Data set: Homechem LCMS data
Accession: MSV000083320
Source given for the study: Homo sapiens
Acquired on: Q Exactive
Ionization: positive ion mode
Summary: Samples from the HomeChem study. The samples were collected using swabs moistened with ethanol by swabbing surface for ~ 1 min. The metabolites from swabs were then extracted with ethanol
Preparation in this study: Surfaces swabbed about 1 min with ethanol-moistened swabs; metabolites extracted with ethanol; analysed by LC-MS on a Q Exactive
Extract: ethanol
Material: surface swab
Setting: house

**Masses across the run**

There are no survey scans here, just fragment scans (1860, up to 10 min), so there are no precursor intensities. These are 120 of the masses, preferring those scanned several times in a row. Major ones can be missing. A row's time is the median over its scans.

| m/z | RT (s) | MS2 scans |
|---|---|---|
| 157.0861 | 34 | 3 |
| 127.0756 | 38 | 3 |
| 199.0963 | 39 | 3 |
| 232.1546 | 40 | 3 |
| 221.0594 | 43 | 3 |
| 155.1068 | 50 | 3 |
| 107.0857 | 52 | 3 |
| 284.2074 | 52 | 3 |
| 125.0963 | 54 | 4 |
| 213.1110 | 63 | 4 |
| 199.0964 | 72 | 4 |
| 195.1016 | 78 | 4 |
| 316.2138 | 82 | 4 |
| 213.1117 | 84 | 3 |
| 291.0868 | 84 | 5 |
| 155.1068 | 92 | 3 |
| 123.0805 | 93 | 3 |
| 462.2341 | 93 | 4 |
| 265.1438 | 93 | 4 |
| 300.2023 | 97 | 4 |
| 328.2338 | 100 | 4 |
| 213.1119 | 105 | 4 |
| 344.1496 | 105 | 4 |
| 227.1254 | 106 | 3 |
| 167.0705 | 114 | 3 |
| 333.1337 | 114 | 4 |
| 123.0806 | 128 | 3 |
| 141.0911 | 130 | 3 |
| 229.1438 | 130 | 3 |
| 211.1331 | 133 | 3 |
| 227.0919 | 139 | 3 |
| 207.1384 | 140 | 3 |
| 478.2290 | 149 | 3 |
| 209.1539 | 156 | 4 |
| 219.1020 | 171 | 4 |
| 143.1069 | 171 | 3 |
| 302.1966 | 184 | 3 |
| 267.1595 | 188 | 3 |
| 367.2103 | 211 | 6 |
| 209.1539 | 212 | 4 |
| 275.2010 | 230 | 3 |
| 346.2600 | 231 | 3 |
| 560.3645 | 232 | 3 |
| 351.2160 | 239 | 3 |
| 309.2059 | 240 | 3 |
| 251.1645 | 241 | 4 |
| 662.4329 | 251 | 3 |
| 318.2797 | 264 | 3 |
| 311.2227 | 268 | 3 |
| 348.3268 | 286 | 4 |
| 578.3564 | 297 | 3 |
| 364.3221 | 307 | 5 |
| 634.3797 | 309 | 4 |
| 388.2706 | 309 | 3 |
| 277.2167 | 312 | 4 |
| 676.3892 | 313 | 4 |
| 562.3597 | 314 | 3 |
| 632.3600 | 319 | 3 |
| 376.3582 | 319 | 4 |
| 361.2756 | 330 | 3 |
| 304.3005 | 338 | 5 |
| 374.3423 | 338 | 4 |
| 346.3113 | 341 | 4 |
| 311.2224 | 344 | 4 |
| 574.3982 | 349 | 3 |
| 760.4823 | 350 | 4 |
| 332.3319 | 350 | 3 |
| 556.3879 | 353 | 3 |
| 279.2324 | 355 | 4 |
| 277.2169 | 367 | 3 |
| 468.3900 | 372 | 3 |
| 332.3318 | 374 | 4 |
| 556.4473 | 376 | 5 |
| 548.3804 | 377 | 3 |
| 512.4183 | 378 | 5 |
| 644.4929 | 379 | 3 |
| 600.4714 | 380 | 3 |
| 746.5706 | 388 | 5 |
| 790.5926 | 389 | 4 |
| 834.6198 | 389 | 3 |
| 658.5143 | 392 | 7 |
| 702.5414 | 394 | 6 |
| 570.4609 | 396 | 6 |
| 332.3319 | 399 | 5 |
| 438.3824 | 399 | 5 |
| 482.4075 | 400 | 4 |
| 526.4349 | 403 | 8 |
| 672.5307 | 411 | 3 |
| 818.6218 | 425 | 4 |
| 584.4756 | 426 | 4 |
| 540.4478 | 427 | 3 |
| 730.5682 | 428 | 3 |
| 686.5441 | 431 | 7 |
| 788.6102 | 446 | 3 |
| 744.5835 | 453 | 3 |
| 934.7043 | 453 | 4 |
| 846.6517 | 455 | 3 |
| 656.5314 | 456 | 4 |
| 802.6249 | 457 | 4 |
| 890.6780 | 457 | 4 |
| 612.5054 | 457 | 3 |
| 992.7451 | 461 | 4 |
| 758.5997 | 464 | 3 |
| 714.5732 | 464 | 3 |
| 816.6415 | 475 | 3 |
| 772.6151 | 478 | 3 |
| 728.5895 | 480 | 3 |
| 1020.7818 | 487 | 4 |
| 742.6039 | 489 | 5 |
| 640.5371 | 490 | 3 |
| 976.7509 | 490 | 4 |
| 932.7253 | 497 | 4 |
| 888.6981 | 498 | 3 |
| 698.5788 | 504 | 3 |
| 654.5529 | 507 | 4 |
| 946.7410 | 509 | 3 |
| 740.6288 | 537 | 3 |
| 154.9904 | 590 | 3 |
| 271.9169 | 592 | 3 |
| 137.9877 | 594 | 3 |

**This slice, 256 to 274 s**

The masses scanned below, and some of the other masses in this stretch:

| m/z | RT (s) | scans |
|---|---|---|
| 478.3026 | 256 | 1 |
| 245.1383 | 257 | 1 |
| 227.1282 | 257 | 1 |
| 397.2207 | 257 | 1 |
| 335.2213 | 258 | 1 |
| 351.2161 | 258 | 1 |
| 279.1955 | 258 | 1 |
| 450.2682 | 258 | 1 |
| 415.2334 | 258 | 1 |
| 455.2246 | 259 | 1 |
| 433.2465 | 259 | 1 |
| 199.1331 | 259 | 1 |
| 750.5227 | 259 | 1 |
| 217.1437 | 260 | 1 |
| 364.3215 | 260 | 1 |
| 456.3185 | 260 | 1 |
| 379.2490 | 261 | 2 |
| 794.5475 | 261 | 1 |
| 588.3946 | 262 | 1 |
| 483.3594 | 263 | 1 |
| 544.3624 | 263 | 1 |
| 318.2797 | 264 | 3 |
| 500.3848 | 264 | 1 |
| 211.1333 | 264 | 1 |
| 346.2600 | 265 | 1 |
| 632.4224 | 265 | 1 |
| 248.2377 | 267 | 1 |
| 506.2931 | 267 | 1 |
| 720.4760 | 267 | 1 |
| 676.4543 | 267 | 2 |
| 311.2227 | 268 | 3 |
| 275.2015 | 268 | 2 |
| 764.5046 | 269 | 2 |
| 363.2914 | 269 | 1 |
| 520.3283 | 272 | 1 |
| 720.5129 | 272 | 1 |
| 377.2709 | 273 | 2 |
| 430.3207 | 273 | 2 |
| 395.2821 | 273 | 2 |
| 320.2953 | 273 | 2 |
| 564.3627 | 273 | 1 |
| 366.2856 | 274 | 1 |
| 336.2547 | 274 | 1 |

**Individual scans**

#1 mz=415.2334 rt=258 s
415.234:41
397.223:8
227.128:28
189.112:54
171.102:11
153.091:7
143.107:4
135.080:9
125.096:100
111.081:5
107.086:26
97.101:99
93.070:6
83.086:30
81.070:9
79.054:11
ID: The ion is C21H35O8+. (p = 0.94).
Peak assignments:
  m/z 415.234 C21H35O8+ (precursor)
  m/z 397.223 C21H33O7+
  m/z 227.128 C12H19O4+
  m/z 189.112 C9H17O4+
  m/z 171.102 C9H15O3+
  m/z 153.091 C9H13O2+
  m/z 143.107 C8H15O2+
  m/z 135.080 C9H11O+
  m/z 125.096 C8H13O+
  m/z 111.081 C7H11O+
  m/z 107.086 C8H11+
  m/z 97.101 C7H13+
  m/z 93.070 C7H9+
  m/z 83.086 C6H11+
  m/z 81.070 C6H9+
  m/z 79.054 C6H7+

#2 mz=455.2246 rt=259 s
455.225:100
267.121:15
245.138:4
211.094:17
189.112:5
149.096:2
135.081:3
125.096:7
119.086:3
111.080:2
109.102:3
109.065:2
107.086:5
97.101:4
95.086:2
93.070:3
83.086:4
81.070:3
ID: Best ion formula, uncertain: C21H36NaO9+.
Peak assignments:
  m/z 455.225 C21H36NaO9+ (precursor)
  m/z 267.121 C12H20NaO5+
  m/z 245.138 C12H21O5+
  m/z 211.094 C9H16NaO4+
  m/z 189.112 C9H17O4+
  m/z 149.096 C10H13O+
  m/z 135.081 C9H11O+
  m/z 125.096 C8H13O+
  m/z 119.086 C9H11+
  m/z 111.080 C7H11O+
  m/z 109.102 C8H13+
  m/z 109.065 C7H9O+
  m/z 107.086 C8H11+
  m/z 97.101 C7H13+
  m/z 95.086 C7H11+
  m/z 93.070 C7H9+
  m/z 83.086 C6H11+
  m/z 81.070 C6H9+

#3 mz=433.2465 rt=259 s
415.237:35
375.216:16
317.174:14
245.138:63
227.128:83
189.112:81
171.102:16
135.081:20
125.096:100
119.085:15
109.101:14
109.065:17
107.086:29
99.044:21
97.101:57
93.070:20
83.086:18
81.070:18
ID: Probably not a sample metabolite as such: magnesium adduct ion, MgC18H39N3O5S+. (p = 0.54)

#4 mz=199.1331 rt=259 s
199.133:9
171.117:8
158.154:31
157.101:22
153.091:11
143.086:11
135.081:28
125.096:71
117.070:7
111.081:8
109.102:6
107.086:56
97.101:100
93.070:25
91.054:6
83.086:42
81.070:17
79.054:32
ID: The ion is C11H19O3+. (p = 1.00).
Peak assignments:
  m/z 199.133 C11H19O3+ (precursor)
  m/z 153.091 C9H13O2+
  m/z 135.081 C9H11O+
  m/z 125.096 C8H13O+
  m/z 117.070 C9H9+
  m/z 111.081 C7H11O+
  m/z 109.102 C8H13+
  m/z 107.086 C8H11+
  m/z 97.101 C7H13+
  m/z 93.070 C7H9+
  m/z 91.054 C7H7+
  m/z 83.086 C6H11+
  m/z 81.070 C6H9+
  m/z 79.054 C6H7+
Possible structures for C11H20O4 [M+H-H2O]+ (probability):
  azelaic acid monoethyl ester, CCOC(=O)CCCCCCCC(=O)O, p=0.30
  something else, p=0.70

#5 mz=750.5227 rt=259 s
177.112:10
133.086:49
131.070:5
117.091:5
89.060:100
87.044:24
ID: Low-mass fragments fit 133.086 C6H13O3+, 131.070 C6H11O3+, 117.091 C6H13O2+, 89.060 C4H9O2+, 87.044 C4H7O2+. No formula scored well. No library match.

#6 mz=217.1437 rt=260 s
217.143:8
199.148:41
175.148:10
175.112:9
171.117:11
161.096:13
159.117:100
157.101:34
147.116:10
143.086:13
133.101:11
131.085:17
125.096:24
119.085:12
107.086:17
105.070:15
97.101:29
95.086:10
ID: Ion C11H21O4+, likely [M+H]+ of C11H20O4; structure open.

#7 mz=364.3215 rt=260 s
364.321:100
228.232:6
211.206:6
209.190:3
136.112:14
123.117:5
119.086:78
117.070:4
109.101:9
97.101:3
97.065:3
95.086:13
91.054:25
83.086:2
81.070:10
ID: Best ion formula, uncertain: C23H42NO2+. (p = 0.65).
Peak assignments:
  m/z 364.321 C23H42NO2+ (precursor)
  m/z 228.232 C14H30NO+
  m/z 211.206 C14H27O+
  m/z 136.112 C9H14N+
  m/z 123.117 C9H15+
  m/z 119.086 C9H11+
  m/z 117.070 C9H9+
  m/z 109.101 C8H13+
  m/z 95.086 C7H11+
  m/z 91.054 C7H7+
  m/z 81.070 C6H9+

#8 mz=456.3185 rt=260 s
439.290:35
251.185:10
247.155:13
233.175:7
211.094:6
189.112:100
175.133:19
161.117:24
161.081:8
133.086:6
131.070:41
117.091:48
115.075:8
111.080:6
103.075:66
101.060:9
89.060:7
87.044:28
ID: Ion C21H46NO9+, likely [M+NH4]+ of C21H42O9; structure open. A better scan would help confirm this. (p = 0.85).
Peak assignments:
  m/z 439.290 C21H43O9+
  m/z 251.185 C12H27O5+
  m/z 247.155 C12H23O5+
  m/z 233.175 C12H25O4+
  m/z 189.112 C9H17O4+
  m/z 175.133 C9H19O3+
  m/z 161.117 C8H17O3+
  m/z 161.081 C7H13O4+
  m/z 133.086 C6H13O3+
  m/z 131.070 C6H11O3+
  m/z 117.091 C6H13O2+
  m/z 115.075 C6H11O2+
  m/z 111.080 C7H11O+
  m/z 103.075 C5H11O2+
  m/z 101.060 C5H9O2+
  m/z 89.060 C4H9O2+
  m/z 87.044 C4H7O2+

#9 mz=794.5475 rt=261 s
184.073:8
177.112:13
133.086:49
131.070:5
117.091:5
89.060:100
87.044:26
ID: Low-mass fragments fit 133.086 C6H13O3+, 117.091 C6H13O2+, 89.060 C4H9O2+, 87.044 C4H7O2+. No formula scored well. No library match.

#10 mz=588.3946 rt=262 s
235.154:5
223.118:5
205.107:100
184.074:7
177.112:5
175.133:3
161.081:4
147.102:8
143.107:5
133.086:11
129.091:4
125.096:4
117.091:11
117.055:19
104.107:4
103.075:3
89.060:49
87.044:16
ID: Low-mass fragments fit 147.102 C7H15O3+, 143.107 C8H15O2+, 133.086 C6H13O3+, 117.091 C6H13O2+, 117.055 C5H9O3+, 89.060 C4H9O2+, 87.044 C4H7O2+. No formula scored well. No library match.

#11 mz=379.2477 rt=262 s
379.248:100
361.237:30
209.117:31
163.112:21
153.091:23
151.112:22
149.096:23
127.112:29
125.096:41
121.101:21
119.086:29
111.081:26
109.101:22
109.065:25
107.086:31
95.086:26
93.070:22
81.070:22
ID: Best ion formula, uncertain: C22H35O5+. (p = 0.85).
Peak assignments:
  m/z 379.248 C22H35O5+ (precursor)
  m/z 361.237 C22H33O4+
  m/z 209.117 C12H17O3+
  m/z 163.112 C11H15O+
  m/z 153.091 C9H13O2+
  m/z 151.112 C10H15O+
  m/z 149.096 C10H13O+
  m/z 127.112 C8H15O+
  m/z 125.096 C8H13O+
  m/z 121.101 C9H13+
  m/z 119.086 C9H11+
  m/z 111.081 C7H11O+
  m/z 109.101 C8H13+
  m/z 109.065 C7H9O+
  m/z 107.086 C8H11+
  m/z 95.086 C7H11+
  m/z 93.070 C7H9+
  m/z 81.070 C6H9+

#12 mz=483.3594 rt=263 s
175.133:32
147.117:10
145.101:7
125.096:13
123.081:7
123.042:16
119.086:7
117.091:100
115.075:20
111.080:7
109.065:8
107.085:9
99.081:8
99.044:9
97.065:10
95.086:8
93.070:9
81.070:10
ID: Low-mass fragments fit 147.117 C11H15+, 145.101 C11H13+, 125.096 C8H13O+, 123.081 C8H11O+, 119.086 C9H11+, 117.091 C6H13O2+, 115.075 C6H11O2+, 111.080 C7H11O+, 109.065 C7H9O+, 107.085 C8H11+, 99.081 C6H11O+, 99.044 C5H7O2+, 97.065 C6H9O+, 95.086 C7H11+, 93.070 C7H9+, 81.070 C6H9+. Ranked ion formulas (unconfirmed): C30H47N2O3+, score 0.50; C28H52O4P+, score 0.11. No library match.

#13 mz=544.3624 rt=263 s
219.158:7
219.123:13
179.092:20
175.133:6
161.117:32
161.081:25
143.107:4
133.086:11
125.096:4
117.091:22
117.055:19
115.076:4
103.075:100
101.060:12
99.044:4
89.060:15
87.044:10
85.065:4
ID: Low-mass fragments fit 161.117 C8H17O3+, 161.081 C7H13O4+, 133.086 C6H13O3+, 117.091 C6H13O2+, 117.055 C5H9O3+, 103.075 C5H11O2+, 101.060 C5H9O2+, 89.060 C4H9O2+, 87.044 C4H7O2+. Ranked ion formulas (unconfirmed): C25H55NO9P+, score 0.08. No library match.

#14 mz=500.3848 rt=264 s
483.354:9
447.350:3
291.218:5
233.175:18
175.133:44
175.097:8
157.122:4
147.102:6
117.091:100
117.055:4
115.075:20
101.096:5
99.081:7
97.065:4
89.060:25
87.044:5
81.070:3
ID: Low-mass fragments fit 147.102 C7H15O3+, 117.091 C6H13O2+, 115.075 C6H11O2+, 99.081 C6H11O+, 89.060 C4H9O2+, 87.044 C4H7O2+. No formula scored well. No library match.

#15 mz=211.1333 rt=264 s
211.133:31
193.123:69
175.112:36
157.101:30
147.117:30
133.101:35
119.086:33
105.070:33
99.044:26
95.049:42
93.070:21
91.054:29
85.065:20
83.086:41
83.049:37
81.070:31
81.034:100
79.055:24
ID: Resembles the [M+H-H2O]+ spectrum of Brassylic acid (O=C(O)CCCCCCCCCCCC(=O)O, m/z 227.1642); the precursor differs by -CH4. 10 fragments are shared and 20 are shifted. That gives C12H19O3+. Treat the relationship as a lead only.
Peak assignments:
  m/z 211.133 C12H19O3+ (precursor)
  m/z 193.123 C12H17O2+
  m/z 175.112 C12H15O+
  m/z 157.101 C12H13+
  m/z 147.117 C11H15+
  m/z 133.101 C10H13+
  m/z 119.086 C9H11+
  m/z 105.070 C8H9+
  m/z 99.044 C5H7O2+
  m/z 95.049 C6H7O+
  m/z 93.070 C7H9+
  m/z 91.054 C7H7+
  m/z 85.065 C5H9O+
  m/z 83.086 C6H11+
  m/z 83.049 C5H7O+
  m/z 81.070 C6H9+
  m/z 81.034 C5H5O+
  m/z 79.055 C6H7+

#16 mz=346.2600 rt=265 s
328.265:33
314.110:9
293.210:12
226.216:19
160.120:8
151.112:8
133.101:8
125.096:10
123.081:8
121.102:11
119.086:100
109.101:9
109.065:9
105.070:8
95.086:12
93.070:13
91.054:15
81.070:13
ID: Best ion formula, uncertain: C18H36NO5+. Another ion of the same compound would help confirm this. (p = 0.51).
Peak assignments:
  m/z 226.216 C14H28NO+
  m/z 151.112 C10H15O+
  m/z 133.101 C10H13+
  m/z 125.096 C8H13O+
  m/z 123.081 C8H11O+
  m/z 121.102 C9H13+
  m/z 119.086 C9H11+
  m/z 109.101 C8H13+
  m/z 109.065 C7H9O+
  m/z 105.070 C8H9+
  m/z 95.086 C7H11+
  m/z 93.070 C7H9+
  m/z 91.054 C7H7+
  m/z 81.070 C6H9+

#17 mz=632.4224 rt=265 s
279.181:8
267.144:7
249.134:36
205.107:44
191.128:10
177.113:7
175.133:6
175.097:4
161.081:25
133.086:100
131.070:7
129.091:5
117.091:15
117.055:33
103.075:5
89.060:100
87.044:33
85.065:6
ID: Best ion formula, uncertain: C29H62NO13+. (p = 0.63).
Peak assignments:
  m/z 279.181 C13H27O6+
  m/z 267.144 C11H23O7+
  m/z 249.134 C11H21O6+
  m/z 205.107 C9H17O5+
  m/z 191.128 C9H19O4+
  m/z 177.113 C8H17O4+
  m/z 175.133 C9H19O3+
  m/z 175.097 C8H15O4+
  m/z 161.081 C7H13O4+
  m/z 133.086 C6H13O3+
  m/z 131.070 C6H11O3+
  m/z 129.091 C7H13O2+
  m/z 117.091 C6H13O2+
  m/z 117.055 C5H9O3+
  m/z 103.075 C5H11O2+
  m/z 89.060 C4H9O2+
  m/z 87.044 C4H7O2+
  m/z 85.065 C5H9O+

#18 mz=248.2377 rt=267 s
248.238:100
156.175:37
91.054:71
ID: [M]+ of C17H30N; best candidate, uncertain: Benzyl-dimethyl-octylammonium, CCCCCCCC[N+](C)(C)Cc1ccccc1. (p = 0.64).
Peak assignments:
  m/z 248.238 C17H30N+ (precursor)
  m/z 156.175 C10H22N+
  m/z 91.054 C7H7+
Possible structures for C17H30N [M]+ (probability):
  Benzyl-dimethyl-octylammonium, CCCCCCCC[N+](C)(C)Cc1ccccc1, p=0.64
  something else, p=0.36

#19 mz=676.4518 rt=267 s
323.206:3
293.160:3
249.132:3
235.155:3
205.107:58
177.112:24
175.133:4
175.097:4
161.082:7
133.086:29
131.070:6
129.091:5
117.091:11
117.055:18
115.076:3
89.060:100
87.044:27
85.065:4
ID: Low-mass fragments fit 133.086 C6H13O3+, 131.070 C6H11O3+, 129.091 C7H13O2+, 117.091 C6H13O2+, 117.055 C5H9O3+, 89.060 C4H9O2+, 87.044 C4H7O2+. Ranked ion formulas (unconfirmed): C35H63N3NaO8+, score 0.10. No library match.

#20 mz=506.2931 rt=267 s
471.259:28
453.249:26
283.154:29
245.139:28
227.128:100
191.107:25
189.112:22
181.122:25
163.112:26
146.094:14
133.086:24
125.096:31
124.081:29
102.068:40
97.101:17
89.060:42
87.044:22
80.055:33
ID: Best ion formula, uncertain: C22H45NNaO10+. Another ion of the same compound would help confirm this. (p = 0.55).
Peak assignments:
  m/z 245.139 C12H21O5+
  m/z 227.128 C12H19O4+
  m/z 191.107 C12H15O2+
  m/z 189.112 C9H17O4+
  m/z 181.122 C11H17O2+
  m/z 163.112 C11H15O+
  m/z 133.086 C6H13O3+
  m/z 125.096 C8H13O+
  m/z 97.101 C7H13+
  m/z 89.060 C4H9O2+
  m/z 87.044 C4H7O2+

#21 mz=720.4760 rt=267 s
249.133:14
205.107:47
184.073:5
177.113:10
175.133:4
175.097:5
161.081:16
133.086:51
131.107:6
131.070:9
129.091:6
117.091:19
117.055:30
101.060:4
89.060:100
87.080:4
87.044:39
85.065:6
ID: Ion C33H70NO15+, likely [M+NH4]+ of C33H66O15; structure open. (p = 0.92).
Peak assignments:
  m/z 249.133 C11H21O6+
  m/z 205.107 C9H17O5+
  m/z 177.113 C8H17O4+
  m/z 175.133 C9H19O3+
  m/z 175.097 C8H15O4+
  m/z 161.081 C7H13O4+
  m/z 133.086 C6H13O3+
  m/z 131.107 C7H15O2+
  m/z 131.070 C6H11O3+
  m/z 129.091 C7H13O2+
  m/z 117.091 C6H13O2+
  m/z 117.055 C5H9O3+
  m/z 101.060 C5H9O2+
  m/z 89.060 C4H9O2+
  m/z 87.044 C4H7O2+
  m/z 85.065 C5H9O+

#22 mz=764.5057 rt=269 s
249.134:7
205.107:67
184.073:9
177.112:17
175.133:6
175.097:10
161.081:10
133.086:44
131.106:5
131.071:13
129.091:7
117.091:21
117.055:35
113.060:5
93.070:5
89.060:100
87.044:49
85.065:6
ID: Low-mass fragments fit 133.086 C6H13O3+, 131.071 C6H11O3+, 129.091 C7H13O2+, 117.091 C6H13O2+, 117.055 C5H9O3+, 89.060 C4H9O2+, 87.044 C4H7O2+, 85.065 C5H9O+. No formula scored well. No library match.

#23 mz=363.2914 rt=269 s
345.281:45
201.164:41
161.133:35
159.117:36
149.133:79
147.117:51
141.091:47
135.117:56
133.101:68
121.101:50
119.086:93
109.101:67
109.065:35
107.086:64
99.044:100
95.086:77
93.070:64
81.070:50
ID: Best ion formula, uncertain: C23H39O3+. (p = 0.77).
Peak assignments:
  m/z 201.164 C15H21+
  m/z 161.133 C12H17+
  m/z 159.117 C12H15+
  m/z 149.133 C11H17+
  m/z 147.117 C11H15+
  m/z 141.091 C8H13O2+
  m/z 135.117 C10H15+
  m/z 133.101 C10H13+
  m/z 121.101 C9H13+
  m/z 119.086 C9H11+
  m/z 109.101 C8H13+
  m/z 109.065 C7H9O+
  m/z 107.086 C8H11+
  m/z 99.044 C5H7O2+
  m/z 95.086 C7H11+
  m/z 93.070 C7H9+
  m/z 81.070 C6H9+

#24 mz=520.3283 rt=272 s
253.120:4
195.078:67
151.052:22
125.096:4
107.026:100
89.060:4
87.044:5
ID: Best ion formula, uncertain: C29H46NO7+. The call may need more than this one scan. Some main peaks are unassigned, so the spectrum may be mixed.

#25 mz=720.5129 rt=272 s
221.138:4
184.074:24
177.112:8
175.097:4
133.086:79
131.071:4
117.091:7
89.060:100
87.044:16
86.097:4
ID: Low-mass fragments fit 133.086 C6H13O3+, 117.091 C6H13O2+, 89.060 C4H9O2+, 87.044 C4H7O2+. No formula scored well. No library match.

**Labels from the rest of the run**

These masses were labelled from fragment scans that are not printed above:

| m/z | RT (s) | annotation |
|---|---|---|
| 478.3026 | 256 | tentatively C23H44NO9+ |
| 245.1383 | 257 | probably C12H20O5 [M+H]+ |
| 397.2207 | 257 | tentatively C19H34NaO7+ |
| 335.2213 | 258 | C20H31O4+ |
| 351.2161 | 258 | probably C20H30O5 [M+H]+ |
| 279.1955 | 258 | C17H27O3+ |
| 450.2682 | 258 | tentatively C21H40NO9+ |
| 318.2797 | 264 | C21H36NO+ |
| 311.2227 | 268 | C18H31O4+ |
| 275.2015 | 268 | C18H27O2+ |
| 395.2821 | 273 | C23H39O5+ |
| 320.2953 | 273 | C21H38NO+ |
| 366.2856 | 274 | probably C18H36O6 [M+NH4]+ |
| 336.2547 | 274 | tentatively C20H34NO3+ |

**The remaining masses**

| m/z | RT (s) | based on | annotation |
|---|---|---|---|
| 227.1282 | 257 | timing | probably [M+H-H2O]+ of the molecule that gives 245.1383 (C12H20O5) |
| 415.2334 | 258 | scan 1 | C21H35O8+ |
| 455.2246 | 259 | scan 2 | tentatively C21H36NaO9+ |
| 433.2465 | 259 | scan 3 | probably a magnesium adduct ion |
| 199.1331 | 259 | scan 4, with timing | probably [M+H-H2O]+ of the molecule that gives 217.1437 (C11H20O4) |
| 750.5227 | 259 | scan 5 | unassigned |
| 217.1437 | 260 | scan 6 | probably C11H20O4 [M+H]+ |
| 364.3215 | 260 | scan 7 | tentatively C23H42NO2+ |
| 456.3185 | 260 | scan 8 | probably C21H42O9 [M+NH4]+ |
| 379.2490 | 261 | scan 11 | tentatively C22H35O5+ |
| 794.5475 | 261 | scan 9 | unassigned |
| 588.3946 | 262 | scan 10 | unassigned |
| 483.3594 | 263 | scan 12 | unassigned |
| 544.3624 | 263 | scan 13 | unassigned |
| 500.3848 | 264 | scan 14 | unassigned |
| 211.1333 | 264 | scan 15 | C12H19O3+ |
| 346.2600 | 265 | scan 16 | tentatively C18H36NO5+ |
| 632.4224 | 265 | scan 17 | tentatively C29H62NO13+ |
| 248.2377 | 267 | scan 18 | tentatively Benzyl-dimethyl-octylammonium, C17H30N [M]+, usually a lab contaminant |
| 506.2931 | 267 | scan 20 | tentatively C22H45NNaO10+ |
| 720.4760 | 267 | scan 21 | probably C33H66O15 [M+NH4]+ |
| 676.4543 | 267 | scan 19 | unassigned |
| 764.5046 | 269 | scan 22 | unassigned |
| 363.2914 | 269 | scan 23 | tentatively C23H39O3+ |
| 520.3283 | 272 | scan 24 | tentatively C29H46NO7+ (the spectrum may be mixed) |
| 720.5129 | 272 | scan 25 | unassigned |
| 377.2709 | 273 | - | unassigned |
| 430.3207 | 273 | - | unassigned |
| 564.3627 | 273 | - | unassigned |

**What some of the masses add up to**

- At 257 s, 2 masses probably come from one molecule, C12H20O5: 245.1383 [M+H]+ and 227.1282 [M+H-H2O]+.
- At 260 s, 2 masses probably come from one molecule, C11H20O4: 217.1437 [M+H]+ and 199.1331 [M+H-H2O]+.